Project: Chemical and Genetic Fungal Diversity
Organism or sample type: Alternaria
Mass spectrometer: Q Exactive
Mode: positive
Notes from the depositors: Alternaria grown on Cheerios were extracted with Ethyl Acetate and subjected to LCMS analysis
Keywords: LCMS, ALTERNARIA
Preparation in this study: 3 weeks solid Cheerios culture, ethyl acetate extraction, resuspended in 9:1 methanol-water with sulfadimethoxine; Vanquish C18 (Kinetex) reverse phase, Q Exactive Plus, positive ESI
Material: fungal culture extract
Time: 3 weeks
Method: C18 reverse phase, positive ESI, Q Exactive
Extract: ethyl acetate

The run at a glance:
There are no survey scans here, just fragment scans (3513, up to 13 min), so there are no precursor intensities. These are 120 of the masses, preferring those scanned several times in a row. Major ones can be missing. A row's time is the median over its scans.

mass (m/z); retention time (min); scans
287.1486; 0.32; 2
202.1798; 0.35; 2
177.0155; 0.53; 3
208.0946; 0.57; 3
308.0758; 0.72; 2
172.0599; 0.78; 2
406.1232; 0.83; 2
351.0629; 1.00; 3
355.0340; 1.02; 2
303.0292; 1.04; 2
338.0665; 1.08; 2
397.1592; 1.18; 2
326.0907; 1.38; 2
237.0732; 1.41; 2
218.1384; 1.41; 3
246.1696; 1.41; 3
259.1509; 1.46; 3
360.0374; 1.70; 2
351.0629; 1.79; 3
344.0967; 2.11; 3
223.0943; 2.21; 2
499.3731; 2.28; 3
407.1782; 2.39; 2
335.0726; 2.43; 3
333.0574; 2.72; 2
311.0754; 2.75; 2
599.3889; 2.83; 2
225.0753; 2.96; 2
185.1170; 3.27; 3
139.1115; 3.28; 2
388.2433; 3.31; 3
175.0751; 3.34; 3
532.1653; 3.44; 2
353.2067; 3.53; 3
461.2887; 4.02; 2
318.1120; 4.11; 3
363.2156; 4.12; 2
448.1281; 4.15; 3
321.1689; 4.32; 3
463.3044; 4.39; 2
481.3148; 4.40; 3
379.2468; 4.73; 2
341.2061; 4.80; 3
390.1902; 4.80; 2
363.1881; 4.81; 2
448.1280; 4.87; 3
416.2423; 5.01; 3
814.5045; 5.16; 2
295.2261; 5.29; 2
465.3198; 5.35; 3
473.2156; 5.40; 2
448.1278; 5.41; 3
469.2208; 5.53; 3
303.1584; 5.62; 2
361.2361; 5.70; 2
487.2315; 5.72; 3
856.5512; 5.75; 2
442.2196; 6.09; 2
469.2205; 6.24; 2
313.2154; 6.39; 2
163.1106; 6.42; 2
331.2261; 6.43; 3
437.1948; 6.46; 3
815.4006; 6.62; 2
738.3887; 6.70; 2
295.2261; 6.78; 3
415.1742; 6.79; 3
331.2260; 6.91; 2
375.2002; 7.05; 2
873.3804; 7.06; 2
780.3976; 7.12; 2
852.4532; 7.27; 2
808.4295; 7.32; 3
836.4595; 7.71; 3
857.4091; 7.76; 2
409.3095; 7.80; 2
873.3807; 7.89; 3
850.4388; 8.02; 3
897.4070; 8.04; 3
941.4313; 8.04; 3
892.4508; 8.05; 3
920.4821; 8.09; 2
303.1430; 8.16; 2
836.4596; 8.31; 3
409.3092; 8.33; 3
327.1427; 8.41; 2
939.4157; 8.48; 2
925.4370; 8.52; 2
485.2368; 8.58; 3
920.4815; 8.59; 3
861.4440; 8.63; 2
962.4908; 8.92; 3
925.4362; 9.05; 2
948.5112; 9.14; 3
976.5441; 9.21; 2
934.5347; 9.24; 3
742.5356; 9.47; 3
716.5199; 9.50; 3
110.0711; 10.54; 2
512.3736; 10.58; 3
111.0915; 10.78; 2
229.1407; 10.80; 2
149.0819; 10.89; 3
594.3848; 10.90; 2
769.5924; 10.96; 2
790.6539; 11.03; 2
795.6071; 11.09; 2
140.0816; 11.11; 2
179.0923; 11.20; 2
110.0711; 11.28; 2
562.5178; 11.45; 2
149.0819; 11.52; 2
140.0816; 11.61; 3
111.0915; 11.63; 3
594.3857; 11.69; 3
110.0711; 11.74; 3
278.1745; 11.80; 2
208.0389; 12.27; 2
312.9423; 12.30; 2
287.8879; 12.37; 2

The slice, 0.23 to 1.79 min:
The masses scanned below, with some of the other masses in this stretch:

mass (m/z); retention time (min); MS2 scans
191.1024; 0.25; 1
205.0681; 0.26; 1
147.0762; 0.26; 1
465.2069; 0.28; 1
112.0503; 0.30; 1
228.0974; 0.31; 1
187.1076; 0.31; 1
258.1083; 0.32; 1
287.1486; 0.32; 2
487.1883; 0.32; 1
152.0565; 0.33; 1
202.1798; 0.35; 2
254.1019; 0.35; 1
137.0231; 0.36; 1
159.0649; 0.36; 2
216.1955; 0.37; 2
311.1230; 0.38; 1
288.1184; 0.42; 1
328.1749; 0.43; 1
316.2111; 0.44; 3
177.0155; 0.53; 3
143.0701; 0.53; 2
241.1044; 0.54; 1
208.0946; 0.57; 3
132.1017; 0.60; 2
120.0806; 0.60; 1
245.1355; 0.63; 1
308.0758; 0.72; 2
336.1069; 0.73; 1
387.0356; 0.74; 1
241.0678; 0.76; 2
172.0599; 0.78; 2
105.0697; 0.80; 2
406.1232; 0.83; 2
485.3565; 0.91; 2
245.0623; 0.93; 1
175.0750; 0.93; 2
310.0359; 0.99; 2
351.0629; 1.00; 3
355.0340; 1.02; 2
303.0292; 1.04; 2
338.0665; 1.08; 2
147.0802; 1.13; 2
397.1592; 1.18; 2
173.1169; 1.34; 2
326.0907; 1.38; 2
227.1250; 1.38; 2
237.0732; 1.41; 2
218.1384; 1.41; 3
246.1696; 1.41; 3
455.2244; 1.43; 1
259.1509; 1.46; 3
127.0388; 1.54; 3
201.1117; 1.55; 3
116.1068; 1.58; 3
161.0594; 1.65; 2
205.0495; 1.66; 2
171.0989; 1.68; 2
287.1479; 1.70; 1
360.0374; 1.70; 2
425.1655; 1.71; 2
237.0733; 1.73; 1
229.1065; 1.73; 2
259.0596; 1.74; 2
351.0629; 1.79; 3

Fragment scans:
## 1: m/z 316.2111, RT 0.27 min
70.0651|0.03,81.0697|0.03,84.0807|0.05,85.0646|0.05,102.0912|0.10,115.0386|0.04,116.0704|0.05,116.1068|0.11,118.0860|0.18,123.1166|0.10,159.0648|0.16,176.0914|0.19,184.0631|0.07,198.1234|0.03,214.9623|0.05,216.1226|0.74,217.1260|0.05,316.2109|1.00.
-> [M+H]+ of C16H29NO5; best candidate, uncertain: COC(=O)CCC(=O)OCCN1C(C)(C)CC(O)CC1(C)C. (p = 0.61).
Possible structures for C16H29NO5 [M+H]+ (probability):
COC(=O)CCC(=O)OCCN1C(C)(C)CC(O)CC1(C)C (61%)
C=C(CC(=O)OC)OOCCN1C(C)(C)CC(O)CC1(C)C (6%)
COC(=O)CCC(=O)OCCN1C(C)(C)CCC(O)C1(C)C (3%)
none of these (30%)
Annotated peaks:
70.0651 = C4H8N+
81.0697 = C6H9+
84.0807 = C5H10N+
85.0646 = C5H9O+
102.0912 = C5H12NO+
115.0386 = C5H7O3+
116.0704 = C5H10NO2+
116.1068 = C6H14NO+
118.0860 = C5H12NO2+
123.1166 = C9H15+
159.0648 = C7H11O4+
176.0914 = C7H14NO4+
216.1226 = C10H18NO4+
316.2109 = C16H30NO5+ precursor

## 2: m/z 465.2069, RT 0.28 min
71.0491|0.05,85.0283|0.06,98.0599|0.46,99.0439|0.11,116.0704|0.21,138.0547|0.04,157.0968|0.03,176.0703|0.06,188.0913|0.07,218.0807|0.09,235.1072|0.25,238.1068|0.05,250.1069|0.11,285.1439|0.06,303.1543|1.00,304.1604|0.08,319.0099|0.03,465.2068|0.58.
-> [M+H]+ of C19H32N2O11; a weak lead is COC1=C(NC(CCC(N)=O)COC2OC(CO)C(O)C(O)C2O)CC(O)(CO)CC1=O or something close to it. (p = 0.52).
Possible structures for C19H32N2O11 [M+H]+ (probability):
COC1=C(NC(CCC(N)=O)COC2OC(CO)C(O)C(O)C2O)CC(O)(CO)CC1=O (26%)
COC1=C(NC(CCC(N)=O)COC2C(CO)OC(O)C(O)C2O)CC(O)(CO)CC1=O (13%)
none of these (61%)
Annotated peaks:
71.0491 = C4H7O+
85.0283 = C4H5O2+
98.0599 = C5H8NO+
99.0439 = C5H7O2+
116.0704 = C5H10NO2+
176.0703 = C10H10NO2+
188.0913 = C8H14NO4+
218.0807 = C12H12NO3+
235.1072 = C12H15N2O3+
238.1068 = C12H16NO4+
250.1069 = C13H16NO4+
285.1439 = C13H21N2O5+
303.1543 = C13H23N2O6+
465.2068 = C19H33N2O11+ precursor

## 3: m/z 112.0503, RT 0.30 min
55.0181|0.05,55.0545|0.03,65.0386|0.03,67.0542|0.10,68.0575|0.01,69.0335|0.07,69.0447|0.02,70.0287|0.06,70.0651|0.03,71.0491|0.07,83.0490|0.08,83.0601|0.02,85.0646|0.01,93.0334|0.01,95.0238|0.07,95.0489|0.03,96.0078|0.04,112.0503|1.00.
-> C4H6N3O+; most likely C4H5N3O as [M+H]+. No structure assigned.

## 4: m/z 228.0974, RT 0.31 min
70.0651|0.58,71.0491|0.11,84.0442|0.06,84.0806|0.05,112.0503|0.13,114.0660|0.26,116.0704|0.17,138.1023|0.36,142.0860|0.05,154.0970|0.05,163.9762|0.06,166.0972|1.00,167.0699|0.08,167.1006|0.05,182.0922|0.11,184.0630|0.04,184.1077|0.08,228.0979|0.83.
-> C9H14N3O4+; most likely C9H13N3O4 as [M+H]+. No structure assigned. (p = 0.78).
Annotated peaks:
70.0651 = C4H8N+
71.0491 = C4H7O+
84.0442 = C4H6NO+
84.0806 = C5H10N+
112.0503 = C4H6N3O+
114.0660 = C4H8N3O+
116.0704 = C5H10NO2+
138.1023 = C7H12N3+ (C2H2O4 lost)
142.0860 = C7H12NO2+ (C2H2N2O2 lost)
154.0970 = C7H12N3O+ (C2H2O3 lost)
166.0972 = C8H12N3O+ (CH2O3 lost)
182.0922 = C8H12N3O2+ (CH2O2 lost)
184.1077 = C8H14N3O2+ (CO2 lost)
228.0979 = C9H14N3O4+ precursor

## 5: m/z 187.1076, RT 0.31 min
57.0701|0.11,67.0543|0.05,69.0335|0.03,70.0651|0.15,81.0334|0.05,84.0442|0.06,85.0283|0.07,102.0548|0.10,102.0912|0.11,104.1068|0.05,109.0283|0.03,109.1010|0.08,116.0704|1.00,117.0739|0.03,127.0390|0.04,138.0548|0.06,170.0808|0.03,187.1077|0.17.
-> C8H15N2O3+; most likely C8H14N2O3 as [M+H]+. No structure assigned. (p = 0.93). Class: Carboxylic acids and derivatives.
Possible structures for C8H14N2O3 [M+H]+ (probability):
Alanyl-proline, CC(N)C(=O)N1CCCC1C(=O)O (34%)
1-[2-(methylamino)acetyl]pyrrolidine-2-carboxylic acid, CNCC(=O)N1CCCC1C(=O)O (3%)
none of these (63%)
Annotated peaks:
57.0701 = C4H9+
67.0543 = C5H7+
70.0651 = C4H8N+
81.0334 = C5H5O+
84.0442 = C4H6NO+
85.0283 = C4H5O2+
102.0548 = C4H8NO2+ (C4H7NO lost)
102.0912 = C5H12NO+ (C3H3NO2 lost)
104.1068 = C5H14NO+ (C3HNO2 lost)
116.0704 = C5H10NO2+ (C3H5NO lost)
138.0548 = C7H8NO2+
187.1077 = C8H15N2O3+ precursor

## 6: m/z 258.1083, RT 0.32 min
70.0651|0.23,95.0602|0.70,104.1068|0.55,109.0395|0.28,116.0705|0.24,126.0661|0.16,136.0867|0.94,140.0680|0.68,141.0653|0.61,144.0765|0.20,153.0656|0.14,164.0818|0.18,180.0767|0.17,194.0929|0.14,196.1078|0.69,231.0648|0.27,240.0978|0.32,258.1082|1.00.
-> C10H16N3O5+; most likely C10H15N3O5 as [M+H]+. No structure assigned. (p = 0.88).
Annotated peaks:
70.0651 = C4H8N+
95.0602 = C5H7N2+
109.0395 = C5H5N2O+
116.0705 = C5H10NO2+
126.0661 = C5H8N3O+
136.0867 = C7H10N3+
141.0653 = C6H9N2O2+
144.0765 = C5H10N3O2+
153.0656 = C7H9N2O2+
164.0818 = C8H10N3O+ (C2H6O4 lost)
180.0767 = C8H10N3O2+ (C2H6O3 lost)
194.0929 = C9H12N3O2+ (CH2O2 + H2O lost)
196.1078 = C9H14N3O2+ (CH2O3 lost)
240.0978 = C10H14N3O4+ (H2O lost)
258.1082 = C10H16N3O5+ precursor

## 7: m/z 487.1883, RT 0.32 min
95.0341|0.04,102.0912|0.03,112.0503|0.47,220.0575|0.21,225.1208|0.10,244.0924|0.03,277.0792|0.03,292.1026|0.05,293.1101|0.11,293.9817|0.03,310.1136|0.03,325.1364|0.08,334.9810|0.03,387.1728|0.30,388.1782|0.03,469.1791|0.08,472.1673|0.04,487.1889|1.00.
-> Appears at about the same time as scan 2, and together they fit one molecule, C19H32N2O11, as [M+H]+ there and [M+Na]+ here. That would make the ion C19H32N2NaO11+.
Annotated peaks:
95.0341 = C2H7O4+
102.0912 = C5H12NO+
220.0575 = C9H11NNaO4+
225.1208 = C9H18N2NaO3+
277.0792 = C11H14N2NaO5+
292.1026 = C11H18NO8+
293.1101 = C12H18N2NaO5+
310.1136 = C11H20NO9+
325.1364 = C13H22N2NaO6+
387.1728 = C15H28N2NaO8+
469.1791 = C19H30N2NaO10+ (H2O lost)
487.1889 = C19H32N2NaO11+ precursor

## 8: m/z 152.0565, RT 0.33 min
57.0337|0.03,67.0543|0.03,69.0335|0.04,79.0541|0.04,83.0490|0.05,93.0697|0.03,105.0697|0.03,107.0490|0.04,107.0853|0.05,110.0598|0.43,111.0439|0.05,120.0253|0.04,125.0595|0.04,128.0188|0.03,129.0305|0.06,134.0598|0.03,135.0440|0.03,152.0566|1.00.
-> The ion is C5H6N5O+.

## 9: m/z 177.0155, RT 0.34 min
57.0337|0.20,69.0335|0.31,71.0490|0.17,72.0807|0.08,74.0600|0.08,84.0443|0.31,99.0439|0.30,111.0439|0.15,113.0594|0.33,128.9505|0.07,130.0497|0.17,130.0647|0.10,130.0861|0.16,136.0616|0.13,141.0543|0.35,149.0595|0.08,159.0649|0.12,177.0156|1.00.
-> By mass alone: 69.0335 C4H5O+, 57.0337 C3H5O+.

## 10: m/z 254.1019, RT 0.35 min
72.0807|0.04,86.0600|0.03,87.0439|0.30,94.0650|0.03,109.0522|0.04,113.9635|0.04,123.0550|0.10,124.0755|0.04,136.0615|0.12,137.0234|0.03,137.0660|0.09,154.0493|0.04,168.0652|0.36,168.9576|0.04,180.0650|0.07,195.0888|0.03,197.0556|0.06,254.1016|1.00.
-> Ion formula probably C12H16NO5+. A better scan would help confirm this. (p = 0.64).
Annotated peaks:
72.0807 = C4H10N+
86.0600 = C4H8NO+
87.0439 = C4H7O2+
94.0650 = C6H8N+
109.0522 = C6H7NO+•
124.0755 = C7H10NO+
137.0234 = C7H5O3+
154.0493 = C7H8NO3+
168.0652 = C8H10NO3+ (C4H6O2 lost)
180.0650 = C9H10NO3+ (C3H6O2 lost)
254.1016 = C12H16NO5+ precursor

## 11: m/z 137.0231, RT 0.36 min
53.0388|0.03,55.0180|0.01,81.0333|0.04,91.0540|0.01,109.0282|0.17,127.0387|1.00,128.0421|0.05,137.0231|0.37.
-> The ion is C7H5O3+. Some main peaks are unassigned, so the spectrum may be mixed.

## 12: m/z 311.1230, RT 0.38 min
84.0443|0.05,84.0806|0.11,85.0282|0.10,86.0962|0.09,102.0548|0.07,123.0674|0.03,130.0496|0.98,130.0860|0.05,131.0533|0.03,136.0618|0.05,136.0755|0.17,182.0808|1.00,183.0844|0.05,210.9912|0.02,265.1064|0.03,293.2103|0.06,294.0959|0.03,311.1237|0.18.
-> [M+H]+ of C14H18N2O6; a weak lead is Glutamyltyrosine, NC(CCC(=O)NC(Cc1ccc(O)cc1)C(=O)O)C(=O)O or something close to it. (p = 0.54). Class: Carboxylic acids and derivatives.
Possible structures for C14H18N2O6 [M+H]+ (probability):
Glutamyltyrosine, NC(CCC(=O)NC(Cc1ccc(O)cc1)C(=O)O)C(=O)O (14%)
none of these (86%)
Annotated peaks:
84.0443 = C4H6NO+
84.0806 = C5H10N+
85.0282 = C4H5O2+
86.0962 = C5H12N+
102.0548 = C4H8NO2+
130.0496 = C5H8NO3+
130.0860 = C6H12NO2+
136.0755 = C8H10NO+
182.0808 = C9H12NO3+
311.1237 = C14H19N2O6+ precursor

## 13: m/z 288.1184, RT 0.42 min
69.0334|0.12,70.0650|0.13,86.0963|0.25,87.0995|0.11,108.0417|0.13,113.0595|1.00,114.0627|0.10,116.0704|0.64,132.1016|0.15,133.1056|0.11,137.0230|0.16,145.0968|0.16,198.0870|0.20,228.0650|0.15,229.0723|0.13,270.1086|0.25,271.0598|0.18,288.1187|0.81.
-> C11H18N3O6+ fits the precursor's mass; [M+H]+ of C11H17N3O6. Structure not assigned.
Annotated peaks:
69.0334 = C4H5O+
70.0650 = C4H8N+
86.0963 = C5H12N+
113.0595 = C6H9O2+
116.0704 = C5H10NO2+
132.1016 = C6H14NO2+
137.0230 = C7H5O3+
145.0968 = C6H13N2O2+
198.0870 = C8H12N3O3+ (C3H6O3 lost)
270.1086 = C11H16N3O5+ (H2O lost)
288.1187 = C11H18N3O6+ precursor

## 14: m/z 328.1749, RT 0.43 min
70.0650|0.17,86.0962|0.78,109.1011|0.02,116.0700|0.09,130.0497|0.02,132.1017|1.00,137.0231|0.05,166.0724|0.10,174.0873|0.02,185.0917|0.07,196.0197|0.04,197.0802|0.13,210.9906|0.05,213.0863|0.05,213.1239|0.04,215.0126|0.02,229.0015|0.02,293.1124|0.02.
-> C16H26NO6+; most likely C16H25NO6 as [M+H]+. No structure assigned. (p = 0.84). Class: Carboxylic acids and derivatives.
Annotated peaks:
70.0650 = C4H8N+
86.0962 = C5H12N+
116.0700 = C5H10NO2+
132.1017 = C6H14NO2+
137.0231 = C7H5O3+
197.0802 = C10H13O4+

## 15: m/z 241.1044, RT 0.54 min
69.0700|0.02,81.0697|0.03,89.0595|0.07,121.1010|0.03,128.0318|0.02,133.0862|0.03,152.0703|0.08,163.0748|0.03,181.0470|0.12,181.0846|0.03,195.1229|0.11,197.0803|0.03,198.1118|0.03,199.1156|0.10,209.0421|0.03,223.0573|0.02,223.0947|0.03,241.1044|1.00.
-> The ion is C10H18NaO5+. Another ion of the same compound would help confirm this. (p = 0.97).
Annotated peaks:
69.0700 = C5H9+
81.0697 = C6H9+
89.0595 = C4H9O2+
121.1010 = C9H13+
133.0862 = C6H13O3+
163.0748 = C10H11O2+
181.0470 = C7H10NaO4+ (C3H8O lost)
181.0846 = C10H13O3+
241.1044 = C10H18NaO5+ precursor

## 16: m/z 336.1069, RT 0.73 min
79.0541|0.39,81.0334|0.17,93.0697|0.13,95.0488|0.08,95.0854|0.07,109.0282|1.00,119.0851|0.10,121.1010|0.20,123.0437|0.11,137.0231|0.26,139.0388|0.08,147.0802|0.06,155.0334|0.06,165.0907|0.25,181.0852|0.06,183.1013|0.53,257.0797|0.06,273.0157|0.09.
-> Ion formula probably C16H18NO7+. A better scan would help confirm this. (p = 0.79).
Annotated peaks:
79.0541 = C6H7+
81.0334 = C5H5O+
93.0697 = C7H9+
95.0488 = C6H7O+
95.0854 = C7H11+
109.0282 = C6H5O2+
119.0851 = C9H11+
121.1010 = C9H13+
123.0437 = C7H7O2+
137.0231 = C7H5O3+
139.0388 = C7H7O3+
147.0802 = C10H11O+
155.0334 = C7H7O4+
165.0907 = C10H13O2+
181.0852 = C10H13O3+
183.1013 = C10H15O3+
257.0797 = C15H13O4+ (CH5NO3 lost)

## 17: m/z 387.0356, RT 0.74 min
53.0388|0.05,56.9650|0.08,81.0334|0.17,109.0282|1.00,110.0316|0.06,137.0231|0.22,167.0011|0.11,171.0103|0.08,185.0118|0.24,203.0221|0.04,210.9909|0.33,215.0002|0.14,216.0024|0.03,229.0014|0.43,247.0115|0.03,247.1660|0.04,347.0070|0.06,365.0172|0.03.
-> By mass alone: 109.0282 C6H5O2+, 81.0334 C5H5O+.

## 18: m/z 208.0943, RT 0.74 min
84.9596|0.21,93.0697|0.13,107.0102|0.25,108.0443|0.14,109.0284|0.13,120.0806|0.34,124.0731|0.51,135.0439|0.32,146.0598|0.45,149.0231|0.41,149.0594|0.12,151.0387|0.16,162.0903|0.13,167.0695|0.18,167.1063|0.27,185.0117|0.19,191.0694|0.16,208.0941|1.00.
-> C9H15NNaO3+; most likely C9H15NO3 as [M+Na]+. No structure assigned. Another ion of the same compound would help confirm this. (p = 0.72).
Annotated peaks:
93.0697 = C7H9+
107.0102 = C4H4NaO2+
108.0443 = C6H6NO+
109.0284 = C6H5O2+
120.0806 = C8H10N+
124.0731 = C5H11NNaO+ (C4H4O2 lost)
135.0439 = C8H7O2+
149.0594 = C9H9O2+
167.0695 = C9H11O3+
208.0941 = C9H15NNaO3+ precursor

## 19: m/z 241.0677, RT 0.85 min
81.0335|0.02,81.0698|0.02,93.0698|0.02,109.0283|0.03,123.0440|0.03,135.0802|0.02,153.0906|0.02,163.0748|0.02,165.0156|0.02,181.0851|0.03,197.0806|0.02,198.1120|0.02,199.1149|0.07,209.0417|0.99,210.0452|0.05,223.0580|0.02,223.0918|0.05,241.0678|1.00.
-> C9H14NaO6+; most likely C9H14O6 as [M+Na]+. No structure assigned. (p = 0.94).
Annotated peaks:
209.0417 = C8H10NaO5+ (CH4O lost)
241.0678 = C9H14NaO6+ precursor

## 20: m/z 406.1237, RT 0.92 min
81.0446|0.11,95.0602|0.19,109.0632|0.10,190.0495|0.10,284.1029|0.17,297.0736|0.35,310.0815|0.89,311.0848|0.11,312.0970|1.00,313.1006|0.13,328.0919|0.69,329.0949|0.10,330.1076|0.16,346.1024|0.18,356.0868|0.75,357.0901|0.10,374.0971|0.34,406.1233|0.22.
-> C18H20N3O8+; most likely C18H19N3O8 as [M+H]+. No structure assigned. (p = 0.97). Class: Carboxylic acids and derivatives.
Annotated peaks:
81.0446 = C4H5N2+
95.0602 = C5H7N2+
109.0632 = C5H7N3+•
190.0495 = C10H8NO3+
284.1029 = C15H14N3O3+
297.0736 = C15H11N3O4+•
310.0815 = C16H12N3O4+
312.0970 = C16H14N3O4+ (C2H6O4 lost)
328.0919 = C16H14N3O5+ (C2H6O3 lost)
330.1076 = C16H16N3O5+ (C2H4O3 lost)
346.1024 = C16H16N3O6+ (C2H4O2 lost)
356.0868 = C17H14N3O6+
374.0971 = C17H16N3O7+ (CH4O lost)
406.1233 = C18H20N3O8+ precursor

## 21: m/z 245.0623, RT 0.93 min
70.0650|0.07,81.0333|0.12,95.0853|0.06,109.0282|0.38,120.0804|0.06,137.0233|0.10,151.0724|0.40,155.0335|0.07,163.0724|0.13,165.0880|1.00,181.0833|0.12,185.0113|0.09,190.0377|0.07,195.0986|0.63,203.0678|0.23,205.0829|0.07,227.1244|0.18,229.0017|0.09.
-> By mass alone: 109.0282 C6H5O2+, 81.0333 C5H5O+.

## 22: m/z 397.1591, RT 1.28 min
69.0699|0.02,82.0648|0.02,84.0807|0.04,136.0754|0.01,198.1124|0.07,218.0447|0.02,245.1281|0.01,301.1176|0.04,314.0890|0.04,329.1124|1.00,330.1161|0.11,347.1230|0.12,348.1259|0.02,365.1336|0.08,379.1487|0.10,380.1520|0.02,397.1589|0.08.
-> Ion formula probably C18H25N2O8+. (p = 0.51).
Annotated peaks:
198.1124 = C10H16NO3+
301.1176 = C16H17N2O4+
329.1124 = C17H17N2O5+
347.1230 = C17H19N2O6+
365.1336 = C17H21N2O7+ (CH4O lost)
379.1487 = C18H23N2O7+ (H2O lost)
397.1589 = C18H25N2O8+ precursor

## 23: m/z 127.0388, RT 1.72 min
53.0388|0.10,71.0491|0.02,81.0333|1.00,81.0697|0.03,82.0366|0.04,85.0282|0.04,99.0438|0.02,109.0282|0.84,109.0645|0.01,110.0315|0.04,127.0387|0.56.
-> The ion is C6H7O3+. (p = 1.00).
Annotated peaks:
53.0388 = C4H5+ (C2H2O3 lost)
81.0333 = C5H5O+ (CH2O2 lost)
109.0282 = C6H5O2+ (H2O lost)
127.0387 = C6H7O3+ precursor

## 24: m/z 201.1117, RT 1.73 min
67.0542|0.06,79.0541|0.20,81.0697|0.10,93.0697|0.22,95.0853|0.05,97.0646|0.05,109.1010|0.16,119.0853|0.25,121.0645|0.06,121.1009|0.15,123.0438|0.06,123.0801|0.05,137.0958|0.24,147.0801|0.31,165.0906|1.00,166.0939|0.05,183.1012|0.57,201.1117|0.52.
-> C10H17O4+; most likely C10H16O4 as [M+H]+. No structure assigned. (p = 0.93).
Annotated peaks:
67.0542 = C5H7+
79.0541 = C6H7+
81.0697 = C6H9+
93.0697 = C7H9+
95.0853 = C7H11+
97.0646 = C6H9O+
109.1010 = C8H13+ (C2H4O4 lost)
119.0853 = C9H11+
121.0645 = C8H9O+
121.1009 = C9H13+ (CH4O4 lost)
123.0438 = C7H7O2+
123.0801 = C8H11O+ (C2H6O3 lost)
137.0958 = C9H13O+ (CH2O2 + H2O lost)
147.0801 = C10H11O+ (3 H2O lost)
165.0906 = C10H13O2+ (2 H2O lost)
183.1012 = C10H15O3+ (H2O lost)
201.1117 = C10H17O4+ precursor

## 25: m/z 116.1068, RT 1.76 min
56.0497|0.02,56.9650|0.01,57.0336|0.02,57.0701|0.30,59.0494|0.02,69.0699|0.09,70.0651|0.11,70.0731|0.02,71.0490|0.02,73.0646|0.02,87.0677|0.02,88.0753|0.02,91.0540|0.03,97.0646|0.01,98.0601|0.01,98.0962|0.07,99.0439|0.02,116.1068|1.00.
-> The ion is C6H14NO+. (p = 1.00).
Annotated peaks:
56.0497 = C3H6N+ (C3H8O lost)
57.0336 = C3H5O+ (C3H9N lost)
57.0701 = C4H9+ (C2H5NO lost)
59.0494 = C3H7O+ (C3H7N lost)
69.0699 = C5H9+ (CH5NO lost)
70.0651 = C4H8N+ (C2H6O lost)
71.0490 = C4H7O+ (C2H7N lost)
73.0646 = C4H9O+ (C2H5N lost)
88.0753 = C4H10NO+ (C2H4 lost)
98.0962 = C6H12N+ (H2O lost)
116.1068 = C6H14NO+ precursor

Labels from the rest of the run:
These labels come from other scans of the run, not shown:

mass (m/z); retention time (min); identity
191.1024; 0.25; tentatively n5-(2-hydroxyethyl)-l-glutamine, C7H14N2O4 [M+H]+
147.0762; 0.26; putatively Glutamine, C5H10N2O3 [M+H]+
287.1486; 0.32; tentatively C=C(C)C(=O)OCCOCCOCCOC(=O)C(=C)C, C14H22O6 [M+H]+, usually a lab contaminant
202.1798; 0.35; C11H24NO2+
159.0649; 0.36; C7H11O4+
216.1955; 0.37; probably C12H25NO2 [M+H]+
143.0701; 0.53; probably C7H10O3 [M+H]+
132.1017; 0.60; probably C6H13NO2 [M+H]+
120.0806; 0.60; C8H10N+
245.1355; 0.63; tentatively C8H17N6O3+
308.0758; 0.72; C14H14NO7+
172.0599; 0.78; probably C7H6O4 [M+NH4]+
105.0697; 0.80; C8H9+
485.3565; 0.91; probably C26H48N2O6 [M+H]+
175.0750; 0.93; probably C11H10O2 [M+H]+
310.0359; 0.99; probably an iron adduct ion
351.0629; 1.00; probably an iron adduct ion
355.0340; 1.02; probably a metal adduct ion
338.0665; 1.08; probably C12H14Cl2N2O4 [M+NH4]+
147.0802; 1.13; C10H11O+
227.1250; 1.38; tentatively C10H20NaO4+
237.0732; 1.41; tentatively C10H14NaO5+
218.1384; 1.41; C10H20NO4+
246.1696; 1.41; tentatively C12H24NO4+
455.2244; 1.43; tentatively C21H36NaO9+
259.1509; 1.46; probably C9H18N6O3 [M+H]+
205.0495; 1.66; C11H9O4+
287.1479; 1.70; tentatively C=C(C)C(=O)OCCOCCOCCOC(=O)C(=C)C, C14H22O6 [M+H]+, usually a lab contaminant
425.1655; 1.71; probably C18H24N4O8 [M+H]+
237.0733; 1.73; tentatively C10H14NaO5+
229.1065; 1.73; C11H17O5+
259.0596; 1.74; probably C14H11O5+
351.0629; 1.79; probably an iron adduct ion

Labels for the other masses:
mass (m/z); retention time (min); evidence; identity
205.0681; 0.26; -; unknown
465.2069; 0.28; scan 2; tentatively COC1=C(NC(CCC(N)=O)COC2OC(CO)C(O)C(O)C2O)CC(O)(CO)CC1=O or an isomer, C19H32N2O11 [M+H]+
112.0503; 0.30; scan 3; probably C4H5N3O [M+H]+
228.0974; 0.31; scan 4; probably C9H13N3O4 [M+H]+
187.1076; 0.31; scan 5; probably C8H14N2O3 [M+H]+
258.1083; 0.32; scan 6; probably C10H15N3O5 [M+H]+
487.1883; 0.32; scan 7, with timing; probably [M+Na]+ of the molecule that gives 465.2069 (C19H32N2O11)
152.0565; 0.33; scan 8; probably C5H6N5O+
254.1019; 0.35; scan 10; tentatively C12H16NO5+
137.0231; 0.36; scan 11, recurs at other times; probably C7H5O3+ (the spectrum may be mixed) (perhaps background, or a peak's tail)
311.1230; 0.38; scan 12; tentatively Glutamyltyrosine or an isomer, C14H18N2O6 [M+H]+
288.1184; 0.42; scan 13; probably C11H17N3O6 [M+H]+
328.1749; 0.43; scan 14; probably C16H25NO6 [M+H]+
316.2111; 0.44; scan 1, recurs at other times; tentatively COC(=O)CCC(=O)OCCN1C(C)(C)CC(O)CC1(C)C, C16H29NO5 [M+H]+, usually a lab contaminant (perhaps background, or a peak's tail)
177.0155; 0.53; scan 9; unknown
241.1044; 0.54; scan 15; probably C10H18NaO5+
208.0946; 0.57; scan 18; probably C9H15NO3 [M+Na]+
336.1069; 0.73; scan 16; tentatively C16H18NO7+
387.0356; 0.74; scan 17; unknown
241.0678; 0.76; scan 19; probably C9H14O6 [M+Na]+
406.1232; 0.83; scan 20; probably C18H19N3O8 [M+H]+
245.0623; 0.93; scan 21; unknown
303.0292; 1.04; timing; probably [M+H-H2O]+ of the molecule that gives 338.0665 (C12H14Cl2N2O4)
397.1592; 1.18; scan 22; tentatively C18H25N2O8+
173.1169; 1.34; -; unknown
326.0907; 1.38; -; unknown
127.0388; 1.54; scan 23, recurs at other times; C6H7O3+ (perhaps background, or a peak's tail)
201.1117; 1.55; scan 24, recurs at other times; probably C10H16O4 [M+H]+ (perhaps background, or a peak's tail)
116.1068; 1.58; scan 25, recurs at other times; C6H14NO+ (perhaps background, or a peak's tail)
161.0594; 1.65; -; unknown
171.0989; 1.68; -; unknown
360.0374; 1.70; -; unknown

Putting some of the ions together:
- At 0.28 min, 2 masses probably come from one molecule, tentatively COC1=C(NC(CCC(N)=O)COC2OC(CO)C(O)C(O)C2O)CC(O)(CO)CC1=O or an isomer (C19H32N2O11): 465.2069 [M+H]+ and 487.1883 [M+Na]+.
- At 1.08 min, 2 masses probably come from one molecule, C12H14Cl2N2O4: 338.0665 [M+NH4]+ and 303.0292 [M+H-H2O]+.